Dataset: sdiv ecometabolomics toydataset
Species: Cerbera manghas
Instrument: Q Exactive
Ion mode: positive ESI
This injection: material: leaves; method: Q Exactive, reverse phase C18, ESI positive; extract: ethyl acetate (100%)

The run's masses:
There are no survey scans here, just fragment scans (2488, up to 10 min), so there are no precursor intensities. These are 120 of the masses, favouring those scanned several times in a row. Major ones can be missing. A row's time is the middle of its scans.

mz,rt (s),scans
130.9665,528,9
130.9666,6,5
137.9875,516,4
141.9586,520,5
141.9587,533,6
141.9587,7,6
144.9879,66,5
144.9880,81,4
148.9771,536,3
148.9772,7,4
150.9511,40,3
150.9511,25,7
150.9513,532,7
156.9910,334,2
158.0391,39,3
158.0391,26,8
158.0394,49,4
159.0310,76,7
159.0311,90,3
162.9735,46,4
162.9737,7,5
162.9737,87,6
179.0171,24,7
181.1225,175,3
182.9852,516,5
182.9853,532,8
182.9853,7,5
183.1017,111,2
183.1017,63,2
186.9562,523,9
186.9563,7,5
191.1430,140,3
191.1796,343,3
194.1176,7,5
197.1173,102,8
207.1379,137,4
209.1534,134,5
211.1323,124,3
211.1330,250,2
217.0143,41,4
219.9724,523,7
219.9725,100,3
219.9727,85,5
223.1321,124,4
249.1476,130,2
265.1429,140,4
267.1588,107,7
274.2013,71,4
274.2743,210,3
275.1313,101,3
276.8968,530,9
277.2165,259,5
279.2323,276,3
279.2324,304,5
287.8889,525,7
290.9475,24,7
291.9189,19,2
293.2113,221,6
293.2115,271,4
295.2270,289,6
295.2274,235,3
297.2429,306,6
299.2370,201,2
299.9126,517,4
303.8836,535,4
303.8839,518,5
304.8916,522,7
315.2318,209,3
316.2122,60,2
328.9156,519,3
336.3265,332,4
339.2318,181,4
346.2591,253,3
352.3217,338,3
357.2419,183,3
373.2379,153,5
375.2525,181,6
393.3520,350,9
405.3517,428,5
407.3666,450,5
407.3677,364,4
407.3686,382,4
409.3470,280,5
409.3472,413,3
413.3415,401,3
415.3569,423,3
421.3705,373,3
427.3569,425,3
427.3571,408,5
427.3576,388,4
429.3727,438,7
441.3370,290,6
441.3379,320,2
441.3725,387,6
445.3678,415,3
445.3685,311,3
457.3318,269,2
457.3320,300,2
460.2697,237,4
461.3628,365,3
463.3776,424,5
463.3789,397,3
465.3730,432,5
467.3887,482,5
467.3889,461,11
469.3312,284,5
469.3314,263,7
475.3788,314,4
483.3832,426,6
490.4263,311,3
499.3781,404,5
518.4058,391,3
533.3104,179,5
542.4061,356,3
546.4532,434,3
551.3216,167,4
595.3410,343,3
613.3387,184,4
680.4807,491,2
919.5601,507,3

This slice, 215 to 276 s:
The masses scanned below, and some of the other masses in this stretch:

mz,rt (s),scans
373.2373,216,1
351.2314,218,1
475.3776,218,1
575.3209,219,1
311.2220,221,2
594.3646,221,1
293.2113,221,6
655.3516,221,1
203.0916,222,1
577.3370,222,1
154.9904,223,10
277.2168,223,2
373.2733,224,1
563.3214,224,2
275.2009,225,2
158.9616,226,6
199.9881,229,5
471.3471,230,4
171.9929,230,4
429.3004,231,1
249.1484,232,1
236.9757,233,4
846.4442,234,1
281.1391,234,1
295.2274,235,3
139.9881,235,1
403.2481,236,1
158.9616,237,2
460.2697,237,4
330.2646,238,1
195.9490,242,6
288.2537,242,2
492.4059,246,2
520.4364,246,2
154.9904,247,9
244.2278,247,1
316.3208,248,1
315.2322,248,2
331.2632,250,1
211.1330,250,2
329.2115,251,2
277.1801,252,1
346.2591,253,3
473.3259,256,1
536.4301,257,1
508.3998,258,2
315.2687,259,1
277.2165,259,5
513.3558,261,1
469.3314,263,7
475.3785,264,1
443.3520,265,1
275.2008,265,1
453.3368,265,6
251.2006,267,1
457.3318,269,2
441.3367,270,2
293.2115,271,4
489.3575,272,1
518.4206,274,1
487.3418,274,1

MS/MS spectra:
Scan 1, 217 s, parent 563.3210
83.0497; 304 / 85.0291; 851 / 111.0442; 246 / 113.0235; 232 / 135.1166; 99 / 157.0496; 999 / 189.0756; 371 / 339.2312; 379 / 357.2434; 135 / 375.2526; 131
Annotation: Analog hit: Cerberin | COC1C(O)C(C)OC(OC2CCC3(C)C(CCC4C3CCC3(C)C(C5=CC(=O)OC5)CCC43O)C2)C1OC(C)=O | [M+H]+ | delta -14.0157 | -CH2. Ion C31H47O9+, neutral C31H46O9. Likely change: one CH2 fewer (demethylated form or lower homolog). The formula is firmer than the structure.
Peaks:
- 83.0497 C5H7O+
- 85.0291 C4H5O2+
- 111.0442 C6H7O2+
- 113.0235 C5H5O3+
- 157.0496 C7H9O4+
- 189.0756 C8H13O5+
- 339.2312 C23H31O2+

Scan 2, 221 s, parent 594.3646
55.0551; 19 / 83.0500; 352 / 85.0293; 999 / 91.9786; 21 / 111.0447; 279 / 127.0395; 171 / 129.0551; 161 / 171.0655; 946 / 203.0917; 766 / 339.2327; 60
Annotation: [M+NH4]+ of Cerberin (C32H48O9); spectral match. COC1C(O)C(C)OC(OC2CCC3(C)C(CCC4C3CCC3(C)C(C5=CC(=O)OC5)CCC43O)C2)C1OC(C)=O Stereochemistry is not determined.
Peaks:
- 55.0551 C4H7+
- 83.0500 C5H7O+
- 85.0293 C4H5O2+
- 111.0447 C6H7O2+
- 127.0395 C6H7O3+
- 129.0551 C6H9O3+
- 171.0655 C8H11O4+
- 203.0917 C9H15O5+
- 339.2327 C23H31O2+

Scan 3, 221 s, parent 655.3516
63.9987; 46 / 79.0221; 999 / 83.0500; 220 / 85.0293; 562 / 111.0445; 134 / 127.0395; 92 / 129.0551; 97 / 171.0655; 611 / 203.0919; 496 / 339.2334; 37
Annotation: Fragments with one fitting formula: 85.0293 C4H5O2+, 83.0500 C5H7O+. Formula candidates: C34H55O10S+ 0.20. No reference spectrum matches.

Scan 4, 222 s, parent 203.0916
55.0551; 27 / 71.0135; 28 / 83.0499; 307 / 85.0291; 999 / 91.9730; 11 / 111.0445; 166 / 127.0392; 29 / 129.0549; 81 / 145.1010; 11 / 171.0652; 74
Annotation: Composition C9H15O5+; not identified further. Possibly formed in the source.
Peaks:
- 83.0499 C5H7O+ (loss of C4H8O4)
- 85.0291 C4H5O2+ (loss of C5H10O3)
- 111.0445 C6H7O2+ (loss of C3H8O3)
- 129.0549 C6H9O3+ (loss of C3H6O2)
- 171.0652 C8H11O4+ (loss of CH4O)

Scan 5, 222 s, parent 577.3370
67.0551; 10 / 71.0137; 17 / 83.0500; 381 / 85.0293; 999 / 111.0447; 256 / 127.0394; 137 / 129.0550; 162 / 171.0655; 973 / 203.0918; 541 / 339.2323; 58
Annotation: Comes out with scan 2, and together they fit one molecule, C32H48O9, as [M+NH4]+ there and [M+H]+ here. So this ion is probably C32H49O9+.
Peaks:
- 83.0500 C5H7O+
- 85.0293 C4H5O2+
- 111.0447 C6H7O2+
- 127.0394 C6H7O3+
- 129.0550 C6H9O3+
- 171.0655 C8H11O4+
- 203.0918 C9H15O5+
- 339.2323 C23H31O2+
Ranked candidates for C32H48O9 [M+H]+:
- Cerberin, COC1C(O)C(C)OC(OC2CCC3(C)C(CCC4C3CCC3(C)C(C5=CC(=O)OC5)CCC43O)C2)C1OC(C)=O, p=0.26
- COC1C(O)C(OC2CCC3(C)C(CCC4C3CCC3(C)C(C5=CC(=O)OC5)CCC43O)C2)OC(C)C1OC(C)=O, p=0.04
- something else, p=0.70

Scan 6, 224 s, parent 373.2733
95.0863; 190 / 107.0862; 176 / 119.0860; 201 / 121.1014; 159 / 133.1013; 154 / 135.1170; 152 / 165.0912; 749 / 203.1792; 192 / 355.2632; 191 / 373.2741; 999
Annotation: Composition C24H37O3+; not identified further.
Peaks:
- 95.0863 C7H11+
- 107.0862 C8H11+
- 119.0860 C9H11+
- 165.0912 C10H13O2+
- 203.1792 C15H23+ (loss of C9H14O3)
- 355.2632 C24H35O2+ (loss of H2O)
- 373.2741 precursor
Ranked candidates for C24H36O3 [M+H]+:
- Chermesin A, CC1=CC(=O)C(C)=C2OC3(CC12C)C(C)CCC1C(C)(C)C(O)CCC13C, p=0.29
- COC1=C2CCC3C4(C)CCC(O)C(C)(C)C4CCC3(C)C2(C)C=CC1=O, p=0.05
- CC1=CCC(C(C)C)C2C1OC1=C(C(=O)C(C)(C)C(=O)C1(C)C)C2C(C)C, p=0.04
- something else, p=0.62

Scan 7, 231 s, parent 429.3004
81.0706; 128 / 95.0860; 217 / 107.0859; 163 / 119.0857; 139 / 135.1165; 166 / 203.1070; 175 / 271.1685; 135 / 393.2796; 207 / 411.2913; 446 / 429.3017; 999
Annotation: Composition C27H41O4+; not identified further.
Peaks:
- 81.0706 C6H9+
- 95.0860 C7H11+
- 107.0859 C8H11+
- 119.0857 C9H11+
- 203.1070 C13H15O2+
- 271.1685 C18H23O2+ (loss of C9H18O2)
- 393.2796 C27H37O2+ (loss of 2 H2O)
- 411.2913 C27H39O3+ (loss of H2O)
- 429.3017 precursor

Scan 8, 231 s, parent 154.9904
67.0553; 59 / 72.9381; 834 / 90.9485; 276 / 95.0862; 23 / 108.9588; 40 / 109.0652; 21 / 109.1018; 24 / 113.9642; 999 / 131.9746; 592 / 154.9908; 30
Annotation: Reads as inorganic or metal-containing ion.

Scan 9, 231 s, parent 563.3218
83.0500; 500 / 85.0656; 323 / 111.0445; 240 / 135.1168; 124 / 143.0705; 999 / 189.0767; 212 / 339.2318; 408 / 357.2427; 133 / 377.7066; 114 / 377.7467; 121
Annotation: Tentative composition C31H47O9+.
Peaks:
- 83.0500 C5H7O+
- 85.0656 C5H9O+
- 111.0445 C6H7O2+
- 143.0705 C7H11O3+
- 189.0767 C8H13O5+
- 339.2318 C23H31O2+
- 357.2427 C23H33O3+

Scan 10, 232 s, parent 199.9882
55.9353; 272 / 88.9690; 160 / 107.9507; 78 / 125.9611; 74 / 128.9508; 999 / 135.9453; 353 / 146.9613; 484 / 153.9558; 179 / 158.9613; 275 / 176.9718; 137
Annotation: Reads as inorganic or metal-containing ion.

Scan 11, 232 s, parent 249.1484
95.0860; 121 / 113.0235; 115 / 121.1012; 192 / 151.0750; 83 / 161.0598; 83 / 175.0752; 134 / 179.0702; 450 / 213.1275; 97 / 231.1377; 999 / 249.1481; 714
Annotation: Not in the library, but it fragments like 9a-hydroxy-3,4a,5-trimethyl-5,6,7,8,8a,9-hexahydro-4H-benzo[f][1]benzofuran-2-one (CC1=C2CC3(C)C(C)CCCC3CC2(O)OC1=O) offset by -2.0157 = -H2. That gives C15H20O3 ([M+H]+). Treat the relationship as a lead only.
Peaks:
- 95.0860 C7H11+ (loss of C8H10O3)
- 151.0750 C9H11O2+ (loss of C6H10O)
- 161.0598 C10H9O2+ (loss of C5H12O)
- 175.0752 C11H11O2+ (loss of C4H10O)
- 213.1275 C15H17O+ (loss of 2 H2O)
- 231.1377 C15H19O2+ (loss of H2O)
- 249.1481 precursor

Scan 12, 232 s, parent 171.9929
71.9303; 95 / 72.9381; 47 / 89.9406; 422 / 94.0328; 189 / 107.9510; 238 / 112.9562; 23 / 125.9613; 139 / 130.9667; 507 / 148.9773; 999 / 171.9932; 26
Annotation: Reads as inorganic or metal-containing ion.

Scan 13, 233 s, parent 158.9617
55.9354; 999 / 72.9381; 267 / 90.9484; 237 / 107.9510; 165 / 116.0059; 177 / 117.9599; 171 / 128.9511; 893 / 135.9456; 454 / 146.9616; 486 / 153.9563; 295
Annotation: Reads as salt cluster ion.

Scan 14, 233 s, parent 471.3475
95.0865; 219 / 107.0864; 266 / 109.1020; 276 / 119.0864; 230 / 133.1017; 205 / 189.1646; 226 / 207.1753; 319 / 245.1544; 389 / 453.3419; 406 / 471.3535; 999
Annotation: Fragments with one fitting formula: 119.0864 C9H11+, 109.1020 C8H13+, 107.0864 C8H11+, 95.0865 C7H11+. No formula scored well. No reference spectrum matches.

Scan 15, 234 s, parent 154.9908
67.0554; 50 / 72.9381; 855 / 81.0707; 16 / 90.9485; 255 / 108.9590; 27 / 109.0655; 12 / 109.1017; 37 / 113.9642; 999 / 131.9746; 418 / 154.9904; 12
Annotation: Reads as inorganic or metal-containing ion.

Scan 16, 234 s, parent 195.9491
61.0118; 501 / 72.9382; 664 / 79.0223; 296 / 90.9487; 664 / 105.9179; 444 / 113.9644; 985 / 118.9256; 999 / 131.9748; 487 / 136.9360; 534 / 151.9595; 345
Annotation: Reads as inorganic or metal-containing ion.

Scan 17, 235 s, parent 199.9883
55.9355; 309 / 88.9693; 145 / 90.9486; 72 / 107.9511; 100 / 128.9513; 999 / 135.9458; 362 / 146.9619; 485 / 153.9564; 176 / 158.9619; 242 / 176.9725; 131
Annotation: Reads as inorganic or metal-containing ion.

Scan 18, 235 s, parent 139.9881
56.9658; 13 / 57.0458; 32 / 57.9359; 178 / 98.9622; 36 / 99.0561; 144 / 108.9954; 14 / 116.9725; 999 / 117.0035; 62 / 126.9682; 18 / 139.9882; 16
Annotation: Reads as inorganic or metal-containing ion. A better scan would help confirm this.

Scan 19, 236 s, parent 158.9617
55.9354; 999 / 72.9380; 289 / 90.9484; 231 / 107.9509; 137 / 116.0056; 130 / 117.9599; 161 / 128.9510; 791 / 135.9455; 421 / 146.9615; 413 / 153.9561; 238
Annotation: Reads as salt cluster ion.

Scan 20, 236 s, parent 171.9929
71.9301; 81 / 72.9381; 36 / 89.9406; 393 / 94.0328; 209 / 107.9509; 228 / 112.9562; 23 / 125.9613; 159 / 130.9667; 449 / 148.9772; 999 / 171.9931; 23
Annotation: Reads as inorganic or metal-containing ion.

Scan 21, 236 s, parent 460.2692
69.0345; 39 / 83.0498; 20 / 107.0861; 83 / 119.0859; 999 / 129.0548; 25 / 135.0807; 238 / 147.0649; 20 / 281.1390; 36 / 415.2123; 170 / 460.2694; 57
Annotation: Tentative composition C26H38NO6+. A better scan would help confirm this.
Peaks:
- 107.0861 C8H11+
- 119.0859 C9H11+
- 135.0807 C9H11O+
- 415.2123 C24H31O6+ (loss of C2H7N)
- 460.2694 precursor

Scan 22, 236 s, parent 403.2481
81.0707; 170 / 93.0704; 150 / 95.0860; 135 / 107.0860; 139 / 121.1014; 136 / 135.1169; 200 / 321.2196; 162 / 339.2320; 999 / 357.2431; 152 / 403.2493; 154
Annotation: Composition C24H35O5+; not identified further.
Peaks:
- 81.0707 C6H9+
- 93.0704 C7H9+
- 95.0860 C7H11+
- 107.0860 C8H11+
- 339.2320 C23H31O2+ (loss of CH2O2 + H2O)
- 357.2431 C23H33O3+ (loss of CH2O2)
- 403.2493 precursor

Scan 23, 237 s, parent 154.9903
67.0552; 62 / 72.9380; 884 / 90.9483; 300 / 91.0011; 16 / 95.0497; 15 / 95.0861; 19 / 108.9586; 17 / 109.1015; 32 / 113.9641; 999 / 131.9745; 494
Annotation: Reads as inorganic or metal-containing ion.

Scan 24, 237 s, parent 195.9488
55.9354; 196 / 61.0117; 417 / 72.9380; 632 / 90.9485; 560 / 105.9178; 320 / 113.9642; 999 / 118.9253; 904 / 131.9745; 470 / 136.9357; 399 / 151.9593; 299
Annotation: Reads as inorganic or metal-containing ion.

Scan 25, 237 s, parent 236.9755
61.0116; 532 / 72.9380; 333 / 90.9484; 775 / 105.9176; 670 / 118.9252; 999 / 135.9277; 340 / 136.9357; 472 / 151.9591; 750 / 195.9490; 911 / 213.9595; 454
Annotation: Reads as inorganic or metal-containing ion.

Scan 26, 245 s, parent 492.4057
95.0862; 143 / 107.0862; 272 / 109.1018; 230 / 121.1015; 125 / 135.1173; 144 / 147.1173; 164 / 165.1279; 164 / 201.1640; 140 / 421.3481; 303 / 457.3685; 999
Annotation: Likely formula C30H50O4 ([M+NH4]+, ion C30H54NO4+).
Peaks:
- 95.0862 C7H11+
- 107.0862 C8H11+
- 109.1018 C8H13+
- 165.1279 C11H17O+
- 201.1640 C15H21+
- 421.3481 C30H45O+
- 457.3685 C30H49O3+ (loss of H2O + NH3)

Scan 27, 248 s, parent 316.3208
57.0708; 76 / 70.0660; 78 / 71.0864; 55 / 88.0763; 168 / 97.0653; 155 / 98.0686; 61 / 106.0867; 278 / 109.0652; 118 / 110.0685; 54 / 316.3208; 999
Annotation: Composition C19H42NO2+; not identified further.
Peaks:
- 57.0708 C4H9+
- 71.0864 C5H11+
- 97.0653 C6H9O+
- 316.3208 precursor

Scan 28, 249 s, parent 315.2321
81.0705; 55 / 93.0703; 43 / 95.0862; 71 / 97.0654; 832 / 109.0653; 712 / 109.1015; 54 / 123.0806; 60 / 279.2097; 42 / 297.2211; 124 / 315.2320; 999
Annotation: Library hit: progesterone; C21H30O2; [M+H]+; CC(=O)C1CCC2C3CCC4=CC(=O)CCC4(C)C3CCC12C. The isomer CC(=O)C1CCC2C3CC=C4CC(=O)CCC4(C)C3CCC12C fits about as well.
Peaks:
- 81.0705 C6H9+
- 93.0703 C7H9+
- 95.0862 C7H11+
- 97.0654 C6H9O+
- 109.0653 C7H9O+
- 123.0806 C8H11O+ (loss of C13H20O)
- 297.2211 C21H29O+ (loss of H2O)
- 315.2320 precursor

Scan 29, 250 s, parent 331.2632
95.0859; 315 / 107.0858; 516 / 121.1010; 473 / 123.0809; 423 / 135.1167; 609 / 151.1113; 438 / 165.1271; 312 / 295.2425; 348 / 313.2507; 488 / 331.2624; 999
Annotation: Composition C22H35O2+; not identified further.
Peaks:
- 95.0859 C7H11+
- 107.0858 C8H11+
- 123.0809 C8H11O+
- 151.1113 C10H15O+ (loss of C12H20O)
- 165.1271 C11H17O+ (loss of C11H18O)
- 295.2425 C22H31+ (loss of 2 H2O)
- 331.2624 precursor
Ranked candidates for C22H34O2 [M+H]+:
- CC1=C2CC3CC4(CCCC4)C(CCCCO)C2(CC1=O)C3(C)C, p=0.06
- 23,24-dinor-9,10-seco-5,7,10(19)-cholatrien-3,22-diol, C=C1CCC(O)CC1=CC=C1CCCC2(C)C1CCC2C(C)CO, p=0.05
- CC=C1CCC(O)CC1=CC=C1CCCC2(C)C1CCC2C(C)O, p=0.04
- something else, p=0.85

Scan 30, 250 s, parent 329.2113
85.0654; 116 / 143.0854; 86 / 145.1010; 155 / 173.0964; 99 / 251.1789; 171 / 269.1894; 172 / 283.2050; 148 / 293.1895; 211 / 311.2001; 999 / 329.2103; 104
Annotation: Composition C21H29O3+; not identified further.
Peaks:
- 85.0654 C5H9O+
- 143.0854 C11H11+ (loss of C10H18O3)
- 173.0964 C12H13O+ (loss of C9H16O2)
- 251.1789 C19H23+ (loss of C2H6O3)
- 269.1894 C19H25O+ (loss of C2H4O2)
- 283.2050 C20H27O+ (loss of CH2O2)
- 293.1895 C21H25O+ (loss of 2 H2O)
- 311.2001 C21H27O2+ (loss of H2O)
- 329.2103 precursor

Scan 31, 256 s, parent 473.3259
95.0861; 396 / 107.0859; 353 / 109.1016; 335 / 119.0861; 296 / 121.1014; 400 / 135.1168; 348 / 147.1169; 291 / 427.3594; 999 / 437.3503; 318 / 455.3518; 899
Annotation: Losses from the precursor: HCl to 437.3503. Fragments with one fitting formula: 119.0861 C9H11+, 109.1016 C8H13+, 107.0859 C8H11+, 95.0861 C7H11+. No formula scored well. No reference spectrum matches.

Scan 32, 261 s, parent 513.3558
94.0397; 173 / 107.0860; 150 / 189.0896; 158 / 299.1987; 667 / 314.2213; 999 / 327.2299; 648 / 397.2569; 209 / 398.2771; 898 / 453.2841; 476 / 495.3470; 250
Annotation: Losses from the precursor: H2O to 495.3470. Fragments with one fitting formula: 107.0860 C8H11+, 94.0397 C4H4N3+. No formula scored well. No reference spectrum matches.

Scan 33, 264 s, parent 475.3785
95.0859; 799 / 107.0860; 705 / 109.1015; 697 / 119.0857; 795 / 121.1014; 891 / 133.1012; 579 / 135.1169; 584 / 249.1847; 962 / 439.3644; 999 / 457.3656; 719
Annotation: Composition C30H51O4+; not identified further.
Peaks:
- 95.0859 C7H11+
- 107.0860 C8H11+
- 109.1015 C8H13+
- 119.0857 C9H11+
- 249.1847 C16H25O2+

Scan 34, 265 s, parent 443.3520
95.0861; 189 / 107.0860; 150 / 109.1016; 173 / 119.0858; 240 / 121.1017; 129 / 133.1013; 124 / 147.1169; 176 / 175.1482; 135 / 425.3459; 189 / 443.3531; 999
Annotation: Likely formula C29H46O3 ([M+H]+, ion C29H47O3+). Class: Steroids and steroid derivatives.
Peaks:
- 95.0861 C7H11+
- 107.0860 C8H11+
- 109.1016 C8H13+
- 119.0858 C9H11+
- 175.1482 C13H19+
- 443.3531 precursor

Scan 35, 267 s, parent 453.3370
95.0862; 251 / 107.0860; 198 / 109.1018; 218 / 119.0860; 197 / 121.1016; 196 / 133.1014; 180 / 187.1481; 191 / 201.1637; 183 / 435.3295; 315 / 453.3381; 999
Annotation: Composition C30H45O3+; not identified further. Class: Prenol lipids.
Peaks:
- 95.0862 C7H11+
- 107.0860 C8H11+
- 109.1018 C8H13+
- 119.0860 C9H11+
- 187.1481 C14H19+
- 201.1637 C15H21+
- 435.3295 C30H43O2+ (loss of H2O)
- 453.3381 precursor

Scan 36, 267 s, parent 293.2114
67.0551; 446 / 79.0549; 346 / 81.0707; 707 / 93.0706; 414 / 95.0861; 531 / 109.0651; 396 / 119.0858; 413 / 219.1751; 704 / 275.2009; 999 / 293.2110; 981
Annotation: Composition C18H29O3+; not identified further.
Peaks:
- 67.0551 C5H7+
- 79.0549 C6H7+
- 81.0707 C6H9+
- 93.0706 C7H9+
- 95.0861 C7H11+ (loss of C11H18O3)
- 109.0651 C7H9O+ (loss of C11H20O2)
- 119.0858 C9H11+ (loss of C9H18O3)
- 219.1751 C15H23O+ (loss of C3H6O2)
- 275.2009 C18H27O2+ (loss of H2O)
- 293.2110 precursor

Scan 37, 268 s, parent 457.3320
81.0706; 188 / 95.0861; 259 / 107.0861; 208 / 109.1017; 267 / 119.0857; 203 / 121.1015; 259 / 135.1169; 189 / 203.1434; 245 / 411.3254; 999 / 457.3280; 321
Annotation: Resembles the [M+H]+ spectrum of Enoxolone (CC1(C(=O)O)CCC2(C)CCC3(C)C(=C2C1)CC(=O)C1C2(C)CCC(O)C(C)(C)C2CCC13C, m/z 471.3469); the precursor differs by -CH2. So [M+H]+ of C29H44O4. The link is tentative.
Peaks:
- 81.0706 C6H9+
- 95.0861 C7H11+
- 107.0861 C8H11+
- 109.1017 C8H13+
- 119.0857 C9H11+
- 203.1434 C14H19O+
- 411.3254 C28H43O2+ (loss of CH2O2)
- 457.3280 precursor

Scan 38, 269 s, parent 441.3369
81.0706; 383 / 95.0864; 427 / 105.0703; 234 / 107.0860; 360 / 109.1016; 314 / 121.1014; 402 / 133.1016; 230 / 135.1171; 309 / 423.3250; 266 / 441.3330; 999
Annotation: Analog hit: terpestacin | CC1=CCC2(C)C(=O)C(O)=C(C(C)CO)C2CC=C(C)C(O)CCC(C)=CCC1 | [M+H-H2O]+ | delta +56.0626 | +C4H8. Ion formula C29H45O3+. The scaffold is a hypothesis.
Peaks:
- 81.0706 C6H9+
- 95.0864 C7H11+
- 105.0703 C8H9+
- 107.0860 C8H11+
- 109.1016 C8H13+
- 423.3250 C29H43O2+ (loss of H2O)
- 441.3330 precursor

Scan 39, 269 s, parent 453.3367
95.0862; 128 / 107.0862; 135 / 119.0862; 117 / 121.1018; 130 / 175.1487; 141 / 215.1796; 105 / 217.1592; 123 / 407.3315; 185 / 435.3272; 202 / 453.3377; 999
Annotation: Composition C30H45O3+; not identified further. Class: Prenol lipids.
Peaks:
- 95.0862 C7H11+
- 107.0862 C8H11+
- 119.0862 C9H11+
- 175.1487 C13H19+
- 215.1796 C16H23+
- 217.1592 C15H21O+
- 407.3315 C29H43O+ (loss of CH2O2)
- 435.3272 C30H43O2+ (loss of H2O)
- 453.3377 precursor

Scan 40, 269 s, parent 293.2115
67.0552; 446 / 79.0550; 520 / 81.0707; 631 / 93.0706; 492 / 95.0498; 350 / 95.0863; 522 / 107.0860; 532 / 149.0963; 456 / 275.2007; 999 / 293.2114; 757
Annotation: Composition C18H29O3+; not identified further. Class: Fatty Acyls.
Peaks:
- 67.0552 C5H7+
- 79.0550 C6H7+
- 81.0707 C6H9+
- 93.0706 C7H9+
- 95.0498 C6H7O+ (loss of C12H22O2)
- 95.0863 C7H11+ (loss of C11H18O3)
- 107.0860 C8H11+ (loss of C10H18O3)
- 149.0963 C10H13O+ (loss of C8H16O2)
- 275.2007 C18H27O2+ (loss of H2O)
- 293.2114 precursor

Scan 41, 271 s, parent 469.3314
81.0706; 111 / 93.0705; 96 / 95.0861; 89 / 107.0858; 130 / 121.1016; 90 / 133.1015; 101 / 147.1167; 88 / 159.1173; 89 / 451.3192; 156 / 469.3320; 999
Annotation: Composition C30H45O4+; not identified further.
Peaks:
- 81.0706 C6H9+
- 93.0705 C7H9+
- 95.0861 C7H11+
- 107.0858 C8H11+
- 159.1173 C12H15+
- 451.3192 C30H43O3+ (loss of H2O)
- 469.3320 precursor

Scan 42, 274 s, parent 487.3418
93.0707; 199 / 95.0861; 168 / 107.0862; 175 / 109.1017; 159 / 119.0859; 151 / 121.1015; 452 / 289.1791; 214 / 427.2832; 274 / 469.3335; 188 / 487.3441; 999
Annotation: Composition C30H47O5+; not identified further.
Peaks:
- 93.0707 C7H9+
- 95.0861 C7H11+
- 107.0862 C8H11+
- 109.1017 C8H13+
- 119.0859 C9H11+
- 289.1791 C18H25O3+ (loss of C12H22O2)
- 427.2832 C27H39O4+ (loss of C3H8O)
- 469.3335 C30H45O4+ (loss of H2O)
- 487.3441 precursor

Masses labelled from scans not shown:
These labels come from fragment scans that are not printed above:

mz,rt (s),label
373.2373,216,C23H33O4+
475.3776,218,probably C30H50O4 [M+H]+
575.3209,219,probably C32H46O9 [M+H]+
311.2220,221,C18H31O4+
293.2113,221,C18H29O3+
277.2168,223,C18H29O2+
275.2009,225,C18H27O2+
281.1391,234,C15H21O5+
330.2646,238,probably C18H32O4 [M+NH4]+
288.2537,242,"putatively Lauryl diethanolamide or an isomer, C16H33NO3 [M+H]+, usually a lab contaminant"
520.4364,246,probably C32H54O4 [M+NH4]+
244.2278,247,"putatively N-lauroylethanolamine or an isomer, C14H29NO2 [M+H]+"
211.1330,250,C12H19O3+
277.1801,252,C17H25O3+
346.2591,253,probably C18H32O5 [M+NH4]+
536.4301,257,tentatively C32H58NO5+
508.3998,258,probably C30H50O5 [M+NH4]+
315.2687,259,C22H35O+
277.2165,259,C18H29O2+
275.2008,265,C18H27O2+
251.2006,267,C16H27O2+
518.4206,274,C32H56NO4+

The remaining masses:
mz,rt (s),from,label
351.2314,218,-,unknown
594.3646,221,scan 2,"putatively Cerberin or an isomer, C32H48O9 [M+NH4]+"
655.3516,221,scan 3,unknown
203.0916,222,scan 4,C9H15O5+
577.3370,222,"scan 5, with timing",probably [M+H]+ of the molecule that gives 594.3646 (putatively Cerberin or an isomer)
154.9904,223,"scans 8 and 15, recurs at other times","probably an inorganic or metal-containing ion (perhaps background, or a peak's tail)"
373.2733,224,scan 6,C24H37O3+
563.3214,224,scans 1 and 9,probably C31H46O9 [M+H]+
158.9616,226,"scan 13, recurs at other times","probably a salt cluster ion (perhaps background, or a peak's tail)"
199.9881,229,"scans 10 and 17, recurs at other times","probably an inorganic or metal-containing ion (perhaps background, or a peak's tail)"
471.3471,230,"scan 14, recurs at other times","unknown (perhaps background, or a peak's tail)"
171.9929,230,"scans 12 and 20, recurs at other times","probably an inorganic or metal-containing ion (perhaps background, or a peak's tail)"
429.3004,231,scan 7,C27H41O4+
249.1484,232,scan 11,probably C15H20O3 [M+H]+
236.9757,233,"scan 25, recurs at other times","probably an inorganic or metal-containing ion (perhaps background, or a peak's tail)"
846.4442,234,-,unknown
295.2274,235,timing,probably [M+H-H2O]+ of the molecule that gives 330.2646 (C18H32O4)
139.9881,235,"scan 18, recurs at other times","probably an inorganic or metal-containing ion (perhaps background, or a peak's tail)"
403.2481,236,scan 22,C24H35O5+
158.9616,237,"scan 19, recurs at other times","probably a salt cluster ion (perhaps background, or a peak's tail)"
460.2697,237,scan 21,tentatively C26H38NO6+
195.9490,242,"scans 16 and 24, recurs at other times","probably an inorganic or metal-containing ion (perhaps background, or a peak's tail)"
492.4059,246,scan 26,probably C30H50O4 [M+NH4]+
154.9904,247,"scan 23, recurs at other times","probably an inorganic or metal-containing ion (perhaps background, or a peak's tail)"
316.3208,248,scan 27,C19H42NO2+
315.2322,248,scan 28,"putatively progesterone or an isomer, C21H30O2 [M+H]+"
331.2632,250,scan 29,C22H35O2+
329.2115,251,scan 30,C21H29O3+
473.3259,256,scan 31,unknown
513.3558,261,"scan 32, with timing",probably [M+Na]+ of the molecule that gives 508.3998 (C30H50O5)
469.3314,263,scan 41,C30H45O4+
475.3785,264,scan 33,C30H51O4+
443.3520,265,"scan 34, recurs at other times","probably C29H46O3 [M+H]+ (perhaps background, or a peak's tail)"
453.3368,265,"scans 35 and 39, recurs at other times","C30H45O3+ (perhaps background, or a peak's tail)"
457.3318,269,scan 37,probably C29H44O4 [M+H]+
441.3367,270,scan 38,C29H45O3+
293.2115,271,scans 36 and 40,C18H29O3+
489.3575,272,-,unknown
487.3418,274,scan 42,C30H47O5+

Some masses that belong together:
- At 221 s, 2 masses probably come from one molecule, putatively Cerberin or an isomer (C32H48O9): 594.3646 [M+NH4]+ and 577.3370 [M+H]+.
- At 238 s, 2 masses probably come from one molecule, C18H32O4: 330.2646 [M+NH4]+ and 295.2274 [M+H-H2O]+.
- At 258 s, 2 masses probably come from one molecule, C30H50O5: 508.3998 [M+NH4]+ and 513.3558 [M+Na]+.